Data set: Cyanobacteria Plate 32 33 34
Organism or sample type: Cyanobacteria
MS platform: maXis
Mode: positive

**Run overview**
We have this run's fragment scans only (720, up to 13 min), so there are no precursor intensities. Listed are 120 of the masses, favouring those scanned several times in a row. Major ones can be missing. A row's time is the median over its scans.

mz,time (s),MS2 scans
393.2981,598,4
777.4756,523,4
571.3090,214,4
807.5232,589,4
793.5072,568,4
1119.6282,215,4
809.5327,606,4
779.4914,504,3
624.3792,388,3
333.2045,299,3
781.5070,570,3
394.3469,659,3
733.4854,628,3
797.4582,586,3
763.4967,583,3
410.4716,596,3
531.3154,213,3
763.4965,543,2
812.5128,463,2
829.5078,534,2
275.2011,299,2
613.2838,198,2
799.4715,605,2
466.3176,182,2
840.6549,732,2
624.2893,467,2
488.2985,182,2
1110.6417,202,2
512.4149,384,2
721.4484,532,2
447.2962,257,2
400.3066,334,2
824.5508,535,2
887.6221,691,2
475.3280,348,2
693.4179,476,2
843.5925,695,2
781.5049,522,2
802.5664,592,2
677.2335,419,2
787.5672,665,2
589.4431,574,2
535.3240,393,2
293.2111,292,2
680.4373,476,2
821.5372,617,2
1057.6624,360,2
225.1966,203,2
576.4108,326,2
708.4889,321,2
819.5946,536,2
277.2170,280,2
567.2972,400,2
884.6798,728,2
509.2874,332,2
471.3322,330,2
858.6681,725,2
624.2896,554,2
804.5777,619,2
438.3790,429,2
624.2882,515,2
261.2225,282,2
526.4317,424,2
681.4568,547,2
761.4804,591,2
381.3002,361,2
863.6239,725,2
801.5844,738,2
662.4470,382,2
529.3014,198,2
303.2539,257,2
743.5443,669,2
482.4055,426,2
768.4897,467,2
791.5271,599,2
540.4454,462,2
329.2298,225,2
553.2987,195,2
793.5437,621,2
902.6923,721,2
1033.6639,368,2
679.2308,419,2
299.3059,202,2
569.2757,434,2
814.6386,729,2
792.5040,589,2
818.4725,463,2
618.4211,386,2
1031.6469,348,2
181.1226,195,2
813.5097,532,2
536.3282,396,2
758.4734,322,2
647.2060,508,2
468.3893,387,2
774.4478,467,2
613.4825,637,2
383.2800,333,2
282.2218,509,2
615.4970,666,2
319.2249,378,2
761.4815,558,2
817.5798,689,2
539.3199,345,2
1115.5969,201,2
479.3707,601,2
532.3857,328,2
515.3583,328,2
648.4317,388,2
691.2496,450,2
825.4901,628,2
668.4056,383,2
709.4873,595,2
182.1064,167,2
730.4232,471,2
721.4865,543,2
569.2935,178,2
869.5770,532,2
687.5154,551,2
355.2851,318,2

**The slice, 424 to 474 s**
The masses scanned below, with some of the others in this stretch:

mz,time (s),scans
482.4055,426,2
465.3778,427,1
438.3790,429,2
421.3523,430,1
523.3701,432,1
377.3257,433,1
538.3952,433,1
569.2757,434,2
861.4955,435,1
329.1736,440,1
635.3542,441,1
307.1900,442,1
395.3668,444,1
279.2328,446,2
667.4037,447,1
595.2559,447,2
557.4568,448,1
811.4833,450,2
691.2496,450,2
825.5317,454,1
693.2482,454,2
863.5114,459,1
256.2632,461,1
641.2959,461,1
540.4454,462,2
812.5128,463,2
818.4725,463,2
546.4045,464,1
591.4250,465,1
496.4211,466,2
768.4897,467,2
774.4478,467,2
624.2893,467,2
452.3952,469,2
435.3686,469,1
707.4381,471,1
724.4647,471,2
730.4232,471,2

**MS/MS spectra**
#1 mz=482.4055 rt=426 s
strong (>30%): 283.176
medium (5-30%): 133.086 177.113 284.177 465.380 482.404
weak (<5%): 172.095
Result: Likely formula C25H52O7 ([M+NH4]+, ion C25H56NO7+). Estimated probability 0.85.
Possible structures for C25H52O7 [M+NH4]+ (probability): CCCCCCCCCCCCCOCCOCCOCCOCCOCCOCCO: 0.24; CCCCCCCCCCCC(C)OCCOCCOCCOCCOCCOCCO (in silico): 0.08; none of these: 0.68
Peak formulas, by exact mass: 283.176: C12H27O7+; 465.380: C25H53O7+ (NH3 lost); 482.404: C25H56NO7+ precursor

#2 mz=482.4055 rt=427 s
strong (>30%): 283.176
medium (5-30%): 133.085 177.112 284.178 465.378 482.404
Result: Likely formula C25H52O7 ([M+NH4]+, ion C25H56NO7+). Estimated probability 0.86.
Possible structures for C25H52O7 [M+NH4]+ (probability): CCCCCCCCCCCCCOCCOCCOCCOCCOCCOCCO: 0.24; CCCCCCCCCCCC(C)OCCOCCOCCOCCOCCOCCO (in silico): 0.08; none of these: 0.68
Peak formulas, by exact mass: 283.176: C12H27O7+; 465.378: C25H53O7+ (NH3 lost); 482.404: C25H56NO7+ precursor

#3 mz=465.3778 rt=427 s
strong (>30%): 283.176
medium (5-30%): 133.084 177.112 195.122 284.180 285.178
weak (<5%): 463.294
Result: Elutes with scan 1, and the two masses fit one molecule, C25H52O7, as [M+NH4]+ there and [M+H]+ here. The ion is then C25H53O7+.
Possible structures for C25H52O7 [M+H]+ (probability): CCCCCCCCCCCCCOCCOCCOCCOCCOCCOCCO: 0.08; CCCCCCCCC(CCCC)OCCOCCOCCOCCOCCOCCO: 0.04; CCCCCCCC(CCCCC)OCCOCCOCCOCCOCCOCCO: 0.04; CCCCCCCCCCCC(C)OCCOCCOCCOCCOCCOCCO (in silico): 0.03; none of these: 0.81
Peak formulas, by exact mass: 195.122: C8H19O5+; 283.176: C12H27O7+

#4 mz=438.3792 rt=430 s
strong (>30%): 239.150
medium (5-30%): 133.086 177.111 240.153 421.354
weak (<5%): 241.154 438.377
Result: Likely formula C23H48O6 ([M+NH4]+, ion C23H52NO6+). Estimated probability 0.94.
Possible structures for C23H48O6 [M+NH4]+ (probability): 2-[2-[2-[2-(2-tridecoxyethoxy)ethoxy]ethoxy]ethoxy]ethanol, CCCCCCCCCCCCCOCCOCCOCCOCCOCCO: 0.16; CCCCCCCCCCCC(C)OCCOCCOCCOCCOCCO (in silico): 0.12; none of these: 0.72
Peak formulas, by exact mass: 239.150: C10H23O6+; 421.354: C23H49O6+ (NH3 lost); 438.377: C23H52NO6+ precursor

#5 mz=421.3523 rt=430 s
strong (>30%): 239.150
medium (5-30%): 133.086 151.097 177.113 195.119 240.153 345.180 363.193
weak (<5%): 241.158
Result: Appears at about the same time as scan 4, and the two masses fit one molecule, C23H48O6, as [M+NH4]+ there and [M+H]+ here. So this ion is probably C23H49O6+.
Possible structures for C23H48O6 [M+H]+ (probability): CCCCCCCCCCCC(C)OCCOCCOCCOCCOCCO (in silico): 0.08; 2-[2-[2-[2-(2-tridecoxyethoxy)ethoxy]ethoxy]ethoxy]ethanol, CCCCCCCCCCCCCOCCOCCOCCOCCOCCO: 0.07; CCCCCCCCCC(CCC)OCCOCCOCCOCCOCCO: 0.04; none of these: 0.81
Peak formulas, by exact mass: 151.097: C6H15O4+; 239.150: C10H23O6+

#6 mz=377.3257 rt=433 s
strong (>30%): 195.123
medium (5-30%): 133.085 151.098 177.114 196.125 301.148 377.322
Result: Tentatively 2-[2-[2-(2-tridecoxyethoxy)ethoxy]ethoxy]ethanol, CCCCCCCCCCCCCOCCOCCOCCOCCO or a related isomer (C21H44O5, [M+H]+). Estimated probability 0.57. Likely class: Organooxygen compounds.
Peak formulas, by exact mass: 195.123: C8H19O5+; 377.322: C21H45O5+ precursor

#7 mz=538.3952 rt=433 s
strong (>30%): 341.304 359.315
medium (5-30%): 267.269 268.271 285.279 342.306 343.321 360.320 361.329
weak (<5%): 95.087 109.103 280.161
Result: A weak lead: MGMG 18:0, C27H52O9, [M+NH4]+. Estimated probability 0.52.
Peak formulas, by exact mass: 267.269: C18H35O+; 285.279: C18H37O2+; 341.304: C21H41O3+; 343.321: C21H43O3+; 359.315: C21H43O4+; 361.329: C21H45O4+

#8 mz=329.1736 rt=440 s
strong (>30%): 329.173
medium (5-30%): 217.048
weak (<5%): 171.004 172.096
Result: Ion formula probably C18H26NaO4+. This scan alone may not settle the call. Estimated probability 0.90.
Peak formulas, by exact mass: 217.048: C10H10NaO4+; 329.173: C18H26NaO4+ precursor

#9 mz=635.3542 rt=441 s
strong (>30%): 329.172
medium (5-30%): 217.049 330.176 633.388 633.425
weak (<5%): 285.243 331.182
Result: Ion formula probably C36H52NaO8+. Estimated probability 0.64.
Peak formulas, by exact mass: 217.049: C12H9O4+; 285.243: C17H33O3+

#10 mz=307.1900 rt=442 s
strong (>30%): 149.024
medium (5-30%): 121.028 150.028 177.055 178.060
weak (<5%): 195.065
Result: Tentatively 2-O-(3-methylbutyl) 1-O-pentyl benzene-1,2-dicarboxylate, CCCCCOC(=O)c1ccccc1C(=O)OCCC(C)C or a related isomer (C18H26O4, [M+H]+). Estimated probability 0.51.
Peak formulas, by exact mass: 121.028: C7H5O2+; 149.024: C8H5O3+; 177.055: C10H9O3+; 195.065: C10H11O4+

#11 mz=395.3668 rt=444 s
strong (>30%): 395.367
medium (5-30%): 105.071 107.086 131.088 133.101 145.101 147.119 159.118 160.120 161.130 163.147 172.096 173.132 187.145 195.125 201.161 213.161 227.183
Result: Ion formula probably C29H47+.

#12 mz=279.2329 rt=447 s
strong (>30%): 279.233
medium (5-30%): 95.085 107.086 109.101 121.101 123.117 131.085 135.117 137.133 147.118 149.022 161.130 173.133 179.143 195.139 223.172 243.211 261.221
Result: Ion formula C18H31O2+; adduct and structure open. Estimated probability 1.00.
Peak formulas, by exact mass: 95.085: C7H11+; 107.086: C8H11+; 109.101: C8H13+; 121.101: C9H13+; 123.117: C9H15+; 131.085: C10H11+; 135.117: C10H15+; 137.133: C10H17+; 147.118: C11H15+; 179.143: C12H19O+; 195.139: C12H19O2+ (C6H12 lost); 243.211: C18H27+ (2 H2O lost); 261.221: C18H29O+ (H2O lost); 279.233: C18H31O2+ precursor

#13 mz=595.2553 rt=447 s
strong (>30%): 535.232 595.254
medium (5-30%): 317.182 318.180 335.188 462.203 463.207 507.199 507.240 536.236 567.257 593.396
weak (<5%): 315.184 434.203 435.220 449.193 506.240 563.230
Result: Ion formula probably C34H35N4O6+. Estimated probability 0.57.
Possible structures for C34H34N4O6 [M+H]+ (probability): C=C(O)c1c(C)c2[nH]c1=CC1=C(C)C(=C(C)O)C(=N1)C=C1N=C(C=C3N=C(C=2)C(C)=C3CCC(=O)O)C(CCC(=O)O)=C1C: 0.05; C=CC1=C(C)C(=O)N2CCc3c([nH]c(C=c4[nH]c5c(c4CCC(=O)O)CCC4=C(CC)C(=O)N=C4C=5)c3CCC(=O)O)C=C12: 0.05; none of these: 0.90
Peak formulas, by exact mass: 318.180: C17H24N3O3+; 435.220: C28H27N4O+; 449.193: C27H29O6+; 507.199: C30H27N4O4+ (C4H8O2 lost); 507.240: C31H31N4O3+ (C3H4O3 lost); 535.232: C32H31N4O4+ (C2H4O2 lost); 563.230: C33H31N4O5+ (CH4O lost); 567.257: C33H35N4O5+ (CO lost); 595.254: C34H35N4O6+ precursor

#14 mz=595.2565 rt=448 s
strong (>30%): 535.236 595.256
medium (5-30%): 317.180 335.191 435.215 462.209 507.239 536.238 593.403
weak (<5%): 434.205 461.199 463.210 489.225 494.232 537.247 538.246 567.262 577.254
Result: Ion formula probably C34H35N4O6+. Estimated probability 0.59.
Possible structures for C34H34N4O6 [M+H]+ (probability): C=C(O)c1c(C)c2[nH]c1=CC1=C(C)C(=C(C)O)C(=N1)C=C1N=C(C=C3N=C(C=2)C(C)=C3CCC(=O)O)C(CCC(=O)O)=C1C: 0.19; CC(=O)C1=C(C)C2=NC1=Cc1[nH]c(c(=C(C)O)c1C)=CC1=NC(=CC3=NC(=C2)C(C)=C3CCC(=O)O)C(CCC(=O)O)=C1C: 0.08; C=CC1=C(C)C(=O)N2CCc3c([nH]c(C=c4[nH]c5c(c4CCC(=O)O)CCC4=C(CC)C(=O)N=C4C=5)c3CCC(=O)O)C=C12: 0.06; CC(=O)C1=C(C)C2=NC1=CC1=C(C)C(=C(C)O)C(=N1)C=C1N=C(C=c3[nH]c(c(C)c3CCC(=O)O)=C2)C(CCC(=O)O)=C1C: 0.03; none of these: 0.64
Peak formulas, by exact mass: 434.205: C25H28N3O4+; 461.199: C29H25N4O2+; 462.209: C31H28NO3+; 494.232: C32H32NO4+; 507.239: C31H31N4O3+ (C3H4O3 lost); 535.236: C32H31N4O4+ (C2H4O2 lost); 537.247: C32H33N4O4+ (C2H2O2 lost); 538.246: C33H34N2O5+•; 567.262: C33H35N4O5+ (CO lost); 595.256: C34H35N4O6+ precursor

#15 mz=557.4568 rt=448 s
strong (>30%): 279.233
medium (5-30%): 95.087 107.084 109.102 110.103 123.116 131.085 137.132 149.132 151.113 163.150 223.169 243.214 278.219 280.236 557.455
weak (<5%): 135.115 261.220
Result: Ion formula C36H61O4+; adduct and structure open. Estimated probability 1.00. Likely class: Fatty Acyls.
Peak formulas, by exact mass: 109.102: C8H13+; 131.085: C10H11+; 137.132: C10H17+; 149.132: C11H17+; 223.169: C14H23O2+; 261.220: C18H29O+; 279.233: C18H31O2+; 557.455: C36H61O4+ precursor

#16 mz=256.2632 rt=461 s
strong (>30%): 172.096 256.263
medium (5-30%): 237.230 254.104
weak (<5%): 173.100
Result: Ion formula probably C16H34NO+.

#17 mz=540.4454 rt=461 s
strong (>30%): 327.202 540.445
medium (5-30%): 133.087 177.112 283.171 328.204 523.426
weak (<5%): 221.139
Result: Likely formula C28H58O8 ([M+NH4]+, ion C28H62NO8+). Estimated probability 0.86.
Possible structures for C28H58O8 [M+NH4]+ (probability): CCCCCCCCCCCCCCOCCOCCOCCOCCOCCOCCOCCO: 0.10; CCCCCCCCCCCCC(C)OCCOCCOCCOCCOCCOCCOCCO (in silico): 0.04; none of these: 0.86
Peak formulas, by exact mass: 327.202: C14H31O8+; 540.445: C28H62NO8+ precursor

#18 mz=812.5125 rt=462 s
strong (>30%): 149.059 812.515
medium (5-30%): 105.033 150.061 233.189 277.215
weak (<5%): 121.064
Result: Tentatively CCCCCCCCc1ccc(OCCOCCOCCOCCOCCOCCOCCOCCOCCOCCOCCOC(=O)c2ccccc2)cc1 (C43H70O13, [M+NH4]+). Estimated probability 0.61.
Possible structures for C43H70O13 [M+NH4]+ (probability): CCCCCCCCc1ccc(OCCOCCOCCOCCOCCOCCOCCOCCOCCOCCOCCOC(=O)c2ccccc2)cc1: 0.61; CC(C)(C)CC(C)(C)c1ccc(OCCOCCOCCOCCOCCOCCOCCOCCOCCOCCOCCOC(=O)c2ccccc2)cc1 (in silico): 0.03; none of these: 0.36
Peak formulas, by exact mass: 105.033: C7H5O+; 121.064: C8H9O+; 149.059: C9H9O2+; 233.189: C16H25O+; 277.215: C18H29O2+; 812.515: C43H74NO13+ precursor

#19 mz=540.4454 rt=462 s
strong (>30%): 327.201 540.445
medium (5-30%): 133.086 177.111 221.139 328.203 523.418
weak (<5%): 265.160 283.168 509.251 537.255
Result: Likely formula C28H58O8 ([M+NH4]+, ion C28H62NO8+). Estimated probability 0.85.
Possible structures for C28H58O8 [M+NH4]+ (probability): CCCCCCCCCCCCCCOCCOCCOCCOCCOCCOCCOCCO: 0.10; CCCCCCCCCCCCC(C)OCCOCCOCCOCCOCCOCCOCCO (in silico): 0.04; none of these: 0.86
Peak formulas, by exact mass: 327.201: C14H31O8+; 523.418: C28H59O8+ (NH3 lost); 540.445: C28H62NO8+ precursor

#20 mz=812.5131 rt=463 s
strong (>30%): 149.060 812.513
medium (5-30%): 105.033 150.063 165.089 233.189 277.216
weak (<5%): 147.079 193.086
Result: Tentatively CCCCCCCCc1ccc(OCCOCCOCCOCCOCCOCCOCCOCCOCCOCCOCCOC(=O)c2ccccc2)cc1 (C43H70O13, [M+NH4]+). Estimated probability 0.60.
Possible structures for C43H70O13 [M+NH4]+ (probability): CCCCCCCCc1ccc(OCCOCCOCCOCCOCCOCCOCCOCCOCCOCCOCCOC(=O)c2ccccc2)cc1: 0.60; CC(C)(C)CC(C)(C)c1ccc(OCCOCCOCCOCCOCCOCCOCCOCCOCCOCCOCCOC(=O)c2ccccc2)cc1 (in silico): 0.03; none of these: 0.37
Peak formulas, by exact mass: 105.033: C7H5O+; 147.079: C10H11O+; 149.060: C9H9O2+; 193.086: C11H13O3+; 233.189: C16H25O+; 277.216: C18H29O2+; 812.513: C43H74NO13+ precursor

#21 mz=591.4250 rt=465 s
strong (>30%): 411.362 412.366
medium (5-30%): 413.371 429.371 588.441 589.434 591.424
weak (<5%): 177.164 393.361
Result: Likely formula C35H58O7 ([M+H]+, ion C35H59O7+). Estimated probability 0.94.
Possible structures for C35H58O7 [M+H]+ (probability): CCC(CCC(C)C1CCC2C3C(=O)C=C4CC(OC5OC(CO)C(O)C(O)C5O)CCC4(C)C3CCC12C)C(C)C: 0.47; none of these: 0.53
Peak formulas, by exact mass: 177.164: C13H21+; 411.362: C29H47O+; 429.371: C29H49O2+; 591.424: C35H59O7+ precursor

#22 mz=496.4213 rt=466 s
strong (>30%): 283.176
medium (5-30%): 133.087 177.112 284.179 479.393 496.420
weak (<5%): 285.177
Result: Likely formula C26H54O7 ([M+NH4]+, ion C26H58NO7+). Estimated probability 0.97.
Possible structures for C26H54O7 [M+NH4]+ (probability): 3,6,9,12,15,18-Hexaoxadotriacontan-1-ol, CCCCCCCCCCCCCCOCCOCCOCCOCCOCCOCCO: 0.28; CCCCCCCCCCCCC(C)OCCOCCOCCOCCOCCOCCO (in silico): 0.05; none of these: 0.67
Peak formulas, by exact mass: 283.176: C12H27O7+; 479.393: C26H55O7+ (NH3 lost); 496.420: C26H58NO7+ precursor

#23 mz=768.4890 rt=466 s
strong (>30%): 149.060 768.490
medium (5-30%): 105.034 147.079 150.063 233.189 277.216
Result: Likely formula C41H66O12 ([M+NH4]+, ion C41H70NO12+). Estimated probability 0.88. Likely class: Benzene and substituted derivatives.
Possible structures for C41H66O12 [M+NH4]+ (probability): CCCCCCCCc1ccc(OCCOCCOCCOCCOCCOCCOCCOCCOCCOCCOC(=O)c2ccccc2)cc1: 0.46; CC(C)(C)CC(C)(C)c1ccc(OCCOCCOCCOCCOCCOCCOCCOCCOCCOCCOC(=O)c2ccccc2)cc1 (in silico): 0.07; none of these: 0.47
Peak formulas, by exact mass: 105.034: C7H5O+; 149.060: C9H9O2+; 233.189: C16H25O+; 277.216: C18H29O2+; 768.490: C41H70NO12+ precursor

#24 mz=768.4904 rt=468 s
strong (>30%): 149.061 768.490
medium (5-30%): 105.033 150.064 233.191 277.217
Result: Likely formula C41H66O12 ([M+NH4]+, ion C41H70NO12+). Estimated probability 0.89. Likely class: Benzene and substituted derivatives.
Possible structures for C41H66O12 [M+NH4]+ (probability): CCCCCCCCc1ccc(OCCOCCOCCOCCOCCOCCOCCOCCOCCOCCOC(=O)c2ccccc2)cc1: 0.46; CC(C)(C)CC(C)(C)c1ccc(OCCOCCOCCOCCOCCOCCOCCOCCOCCOCCOC(=O)c2ccccc2)cc1 (in silico): 0.07; none of these: 0.47
Peak formulas, by exact mass: 105.033: C7H5O+; 149.061: C9H9O2+; 233.191: C16H25O+; 277.217: C18H29O2+; 768.490: C41H70NO12+ precursor

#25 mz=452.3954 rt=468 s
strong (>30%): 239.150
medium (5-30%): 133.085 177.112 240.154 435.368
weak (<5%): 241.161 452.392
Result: Tentatively CCCCCCCCCCCCCCOCCOCCOCCOCCOCCO or a related isomer (C24H50O6, [M+NH4]+). Estimated probability 0.50.
Possible structures for C24H50O6 [M+NH4]+ (probability): CCCCCCCCCCCCCCOCCOCCOCCOCCOCCO: 0.43; CCCCCCCCCCCCC(C)OCCOCCOCCOCCOCCO (in silico): 0.05; none of these: 0.52
Peak formulas, by exact mass: 239.150: C10H23O6+; 435.368: C24H51O6+ (NH3 lost); 452.392: C24H54NO6+ precursor

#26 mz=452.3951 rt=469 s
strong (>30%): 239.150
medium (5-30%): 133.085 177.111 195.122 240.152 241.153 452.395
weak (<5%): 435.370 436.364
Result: Tentatively CCCCCCCCCCCCCCOCCOCCOCCOCCOCCO or a related isomer (C24H50O6, [M+NH4]+). Estimated probability 0.50.
Possible structures for C24H50O6 [M+NH4]+ (probability): CCCCCCCCCCCCCCOCCOCCOCCOCCOCCO: 0.43; CCCCCCCCCCCCC(C)OCCOCCOCCOCCOCCO (in silico): 0.05; none of these: 0.52
Peak formulas, by exact mass: 195.122: C8H19O5+; 239.150: C10H23O6+; 435.370: C24H51O6+ (NH3 lost); 436.364: C23H50NO6+ (CH4 lost); 452.395: C24H54NO6+ precursor

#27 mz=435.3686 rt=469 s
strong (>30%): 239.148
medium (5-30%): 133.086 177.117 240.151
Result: Appears at about the same time as scan 25, and together they fit one molecule, C24H50O6, as [M+NH4]+ there and [M+H]+ here. Tentatively CCCCCCCCCCCCCCOCCOCCOCCOCCOCCO or a related isomer (C24H50O6, [M+H]+). Estimated probability 0.52.
Peak formulas, by exact mass: 239.148: C10H23O6+

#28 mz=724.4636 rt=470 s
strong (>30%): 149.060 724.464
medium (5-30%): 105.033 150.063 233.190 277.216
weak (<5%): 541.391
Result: Tentatively CCCCCCCCc1ccc(OCCOCCOCCOCCOCCOCCOCCOCCOCCOC(=O)c2ccccc2)cc1 or a related isomer (C39H62O11, [M+NH4]+). Estimated probability 0.52. Likely class: Benzene and substituted derivatives.
Possible structures for C39H62O11 [M+NH4]+ (probability): CCCCCCCCc1ccc(OCCOCCOCCOCCOCCOCCOCCOCCOCCOC(=O)c2ccccc2)cc1: 0.43; CC(C)(C)CC(C)(C)c1ccc(OCCOCCOCCOCCOCCOCCOCCOCCOCCOC(=O)c2ccccc2)cc1 (in silico): 0.08; none of these: 0.49
Peak formulas, by exact mass: 105.033: C7H5O+; 149.060: C9H9O2+; 233.190: C16H25O+; 277.216: C18H29O2+; 724.464: C39H66NO11+ precursor

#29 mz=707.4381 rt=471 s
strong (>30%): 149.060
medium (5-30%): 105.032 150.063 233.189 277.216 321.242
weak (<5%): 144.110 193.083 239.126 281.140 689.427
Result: Appears at about the same time as scan 28, and the two masses fit one molecule, C39H62O11, as [M+NH4]+ there and [M+H]+ here. Tentatively CCCCCCCCc1ccc(OCCOCCOCCOCCOCCOCCOCCOCCOCCOC(=O)c2ccccc2)cc1 or a related isomer (C39H62O11, [M+H]+). Estimated probability 0.51.
Possible structures for C39H62O11 [M+H]+ (probability): CCCCCCCCc1ccc(OCCOCCOCCOCCOCCOCCOCCOCCOCCOC(=O)c2ccccc2)cc1: 0.23; CC(C)(C)CC(C)(C)c1ccc(OCCOCCOCCOCCOCCOCCOCCOCCOCCOC(=O)c2ccccc2)cc1 (in silico): 0.09; none of these: 0.68
Peak formulas, by exact mass: 149.060: C9H9O2+; 233.189: C16H25O+; 239.126: C13H19O4+; 277.216: C18H29O2+; 281.140: C15H21O5+; 321.242: C20H33O3+; 689.427: C39H61O10+ (H2O lost)

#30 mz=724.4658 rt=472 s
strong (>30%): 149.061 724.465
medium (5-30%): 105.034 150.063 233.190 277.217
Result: Likely formula C39H62O11 ([M+NH4]+, ion C39H66NO11+). Estimated probability 0.98.
Possible structures for C39H62O11 [M+NH4]+ (probability): CCCCCCCCc1ccc(OCCOCCOCCOCCOCCOCCOCCOCCOCCOC(=O)c2ccccc2)cc1: 0.43; CC(C)(C)CC(C)(C)c1ccc(OCCOCCOCCOCCOCCOCCOCCOCCOCCOC(=O)c2ccccc2)cc1 (in silico): 0.08; none of these: 0.49
Peak formulas, by exact mass: 105.034: C7H5O+; 149.061: C9H9O2+; 233.190: C16H25O+; 277.217: C18H29O2+; 724.465: C39H66NO11+ precursor

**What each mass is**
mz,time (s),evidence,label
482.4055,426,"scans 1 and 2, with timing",probably [M+NH4]+ of the molecule that gives 465.3778 (C25H52O7)
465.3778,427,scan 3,probably C25H52O7 [M+H]+
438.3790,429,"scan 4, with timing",probably [M+NH4]+ of the molecule that gives 421.3523 (C23H48O6)
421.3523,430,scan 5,probably C23H48O6 [M+H]+
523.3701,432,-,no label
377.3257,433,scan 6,"tentatively 2-[2-[2-(2-tridecoxyethoxy)ethoxy]ethoxy]ethanol or an isomer, C21H44O5 [M+H]+, usually a lab contaminant"
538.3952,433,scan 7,"tentatively MGMG 18:0, C27H52O9 [M+NH4]+"
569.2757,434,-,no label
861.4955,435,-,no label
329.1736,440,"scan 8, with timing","probably [M+Na]+ of the molecule that gives 307.1900 (C18H26O4), usually a lab contaminant"
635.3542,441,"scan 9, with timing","probably [2M+Na]+ of the molecule that gives 307.1900 (C18H26O4), usually a lab contaminant"
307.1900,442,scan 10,"tentatively 2-O-(3-methylbutyl) 1-O-pentyl benzene-1,2-dicarboxylate or an isomer, C18H26O4 [M+H]+, usually a lab contaminant"
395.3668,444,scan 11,tentatively C29H47+
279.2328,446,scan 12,C18H31O2+
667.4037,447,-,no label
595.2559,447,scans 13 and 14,tentatively C34H35N4O6+
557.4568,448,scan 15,C36H61O4+
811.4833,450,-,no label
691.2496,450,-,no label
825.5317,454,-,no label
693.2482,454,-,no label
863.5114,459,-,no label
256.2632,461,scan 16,tentatively C16H34NO+
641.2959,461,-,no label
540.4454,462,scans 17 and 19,probably C28H58O8 [M+NH4]+
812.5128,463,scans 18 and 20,"tentatively CCCCCCCCc1ccc(OCCOCCOCCOCCOCCOCCOCCOCCOCCOCCOCCOC(=O)c2ccccc2)cc1, C43H70O13 [M+NH4]+, usually a lab contaminant"
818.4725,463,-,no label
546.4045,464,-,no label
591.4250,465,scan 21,probably C35H58O7 [M+H]+
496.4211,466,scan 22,probably C26H54O7 [M+NH4]+
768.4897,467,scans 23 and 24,"probably C41H66O12 [M+NH4]+, in a PEG-type series, so probably a contaminant"
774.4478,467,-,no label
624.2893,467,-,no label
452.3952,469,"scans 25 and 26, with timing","probably [M+NH4]+ of the molecule that gives 435.3686 (tentatively CCCCCCCCCCCCCCOCCOCCOCCOCCOCCO or an isomer), usually a lab contaminant"
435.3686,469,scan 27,"tentatively CCCCCCCCCCCCCCOCCOCCOCCOCCOCCO or an isomer, C24H50O6 [M+H]+, usually a lab contaminant"
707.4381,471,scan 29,"tentatively CCCCCCCCc1ccc(OCCOCCOCCOCCOCCOCCOCCOCCOCCOC(=O)c2ccccc2)cc1 or an isomer, C39H62O11 [M+H]+, usually a lab contaminant"
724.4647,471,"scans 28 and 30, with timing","probably [M+NH4]+ of the molecule that gives 707.4381 (C39H62O11), usually a lab contaminant"
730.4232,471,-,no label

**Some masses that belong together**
- At 427 s, 2 masses probably come from one molecule, C25H52O7: 465.3778 [M+H]+ and 482.4055 [M+NH4]+.
- At 430 s, 2 masses probably come from one molecule, C23H48O6: 421.3523 [M+H]+ and 438.3790 [M+NH4]+.
- At 442 s, 3 masses probably come from one molecule, tentatively 2-O-(3-methylbutyl) 1-O-pentyl benzene-1,2-dicarboxylate or an isomer (C18H26O4), usually a lab contaminant: 307.1900 [M+H]+, 329.1736 [M+Na]+ and 635.3542 [2M+Na]+.
- At 469 s, 2 masses probably come from one molecule, tentatively CCCCCCCCCCCCCCOCCOCCOCCOCCOCCO or an isomer (C24H50O6), usually a lab contaminant: 435.3686 [M+H]+ and 452.3952 [M+NH4]+.
- At 471 s, 2 masses probably come from one molecule, tentatively CCCCCCCCc1ccc(OCCOCCOCCOCCOCCOCCOCCOCCOCCOC(=O)c2ccccc2)cc1 or an isomer (C39H62O11), usually a lab contaminant: 707.4381 [M+H]+ and 724.4647 [M+NH4]+.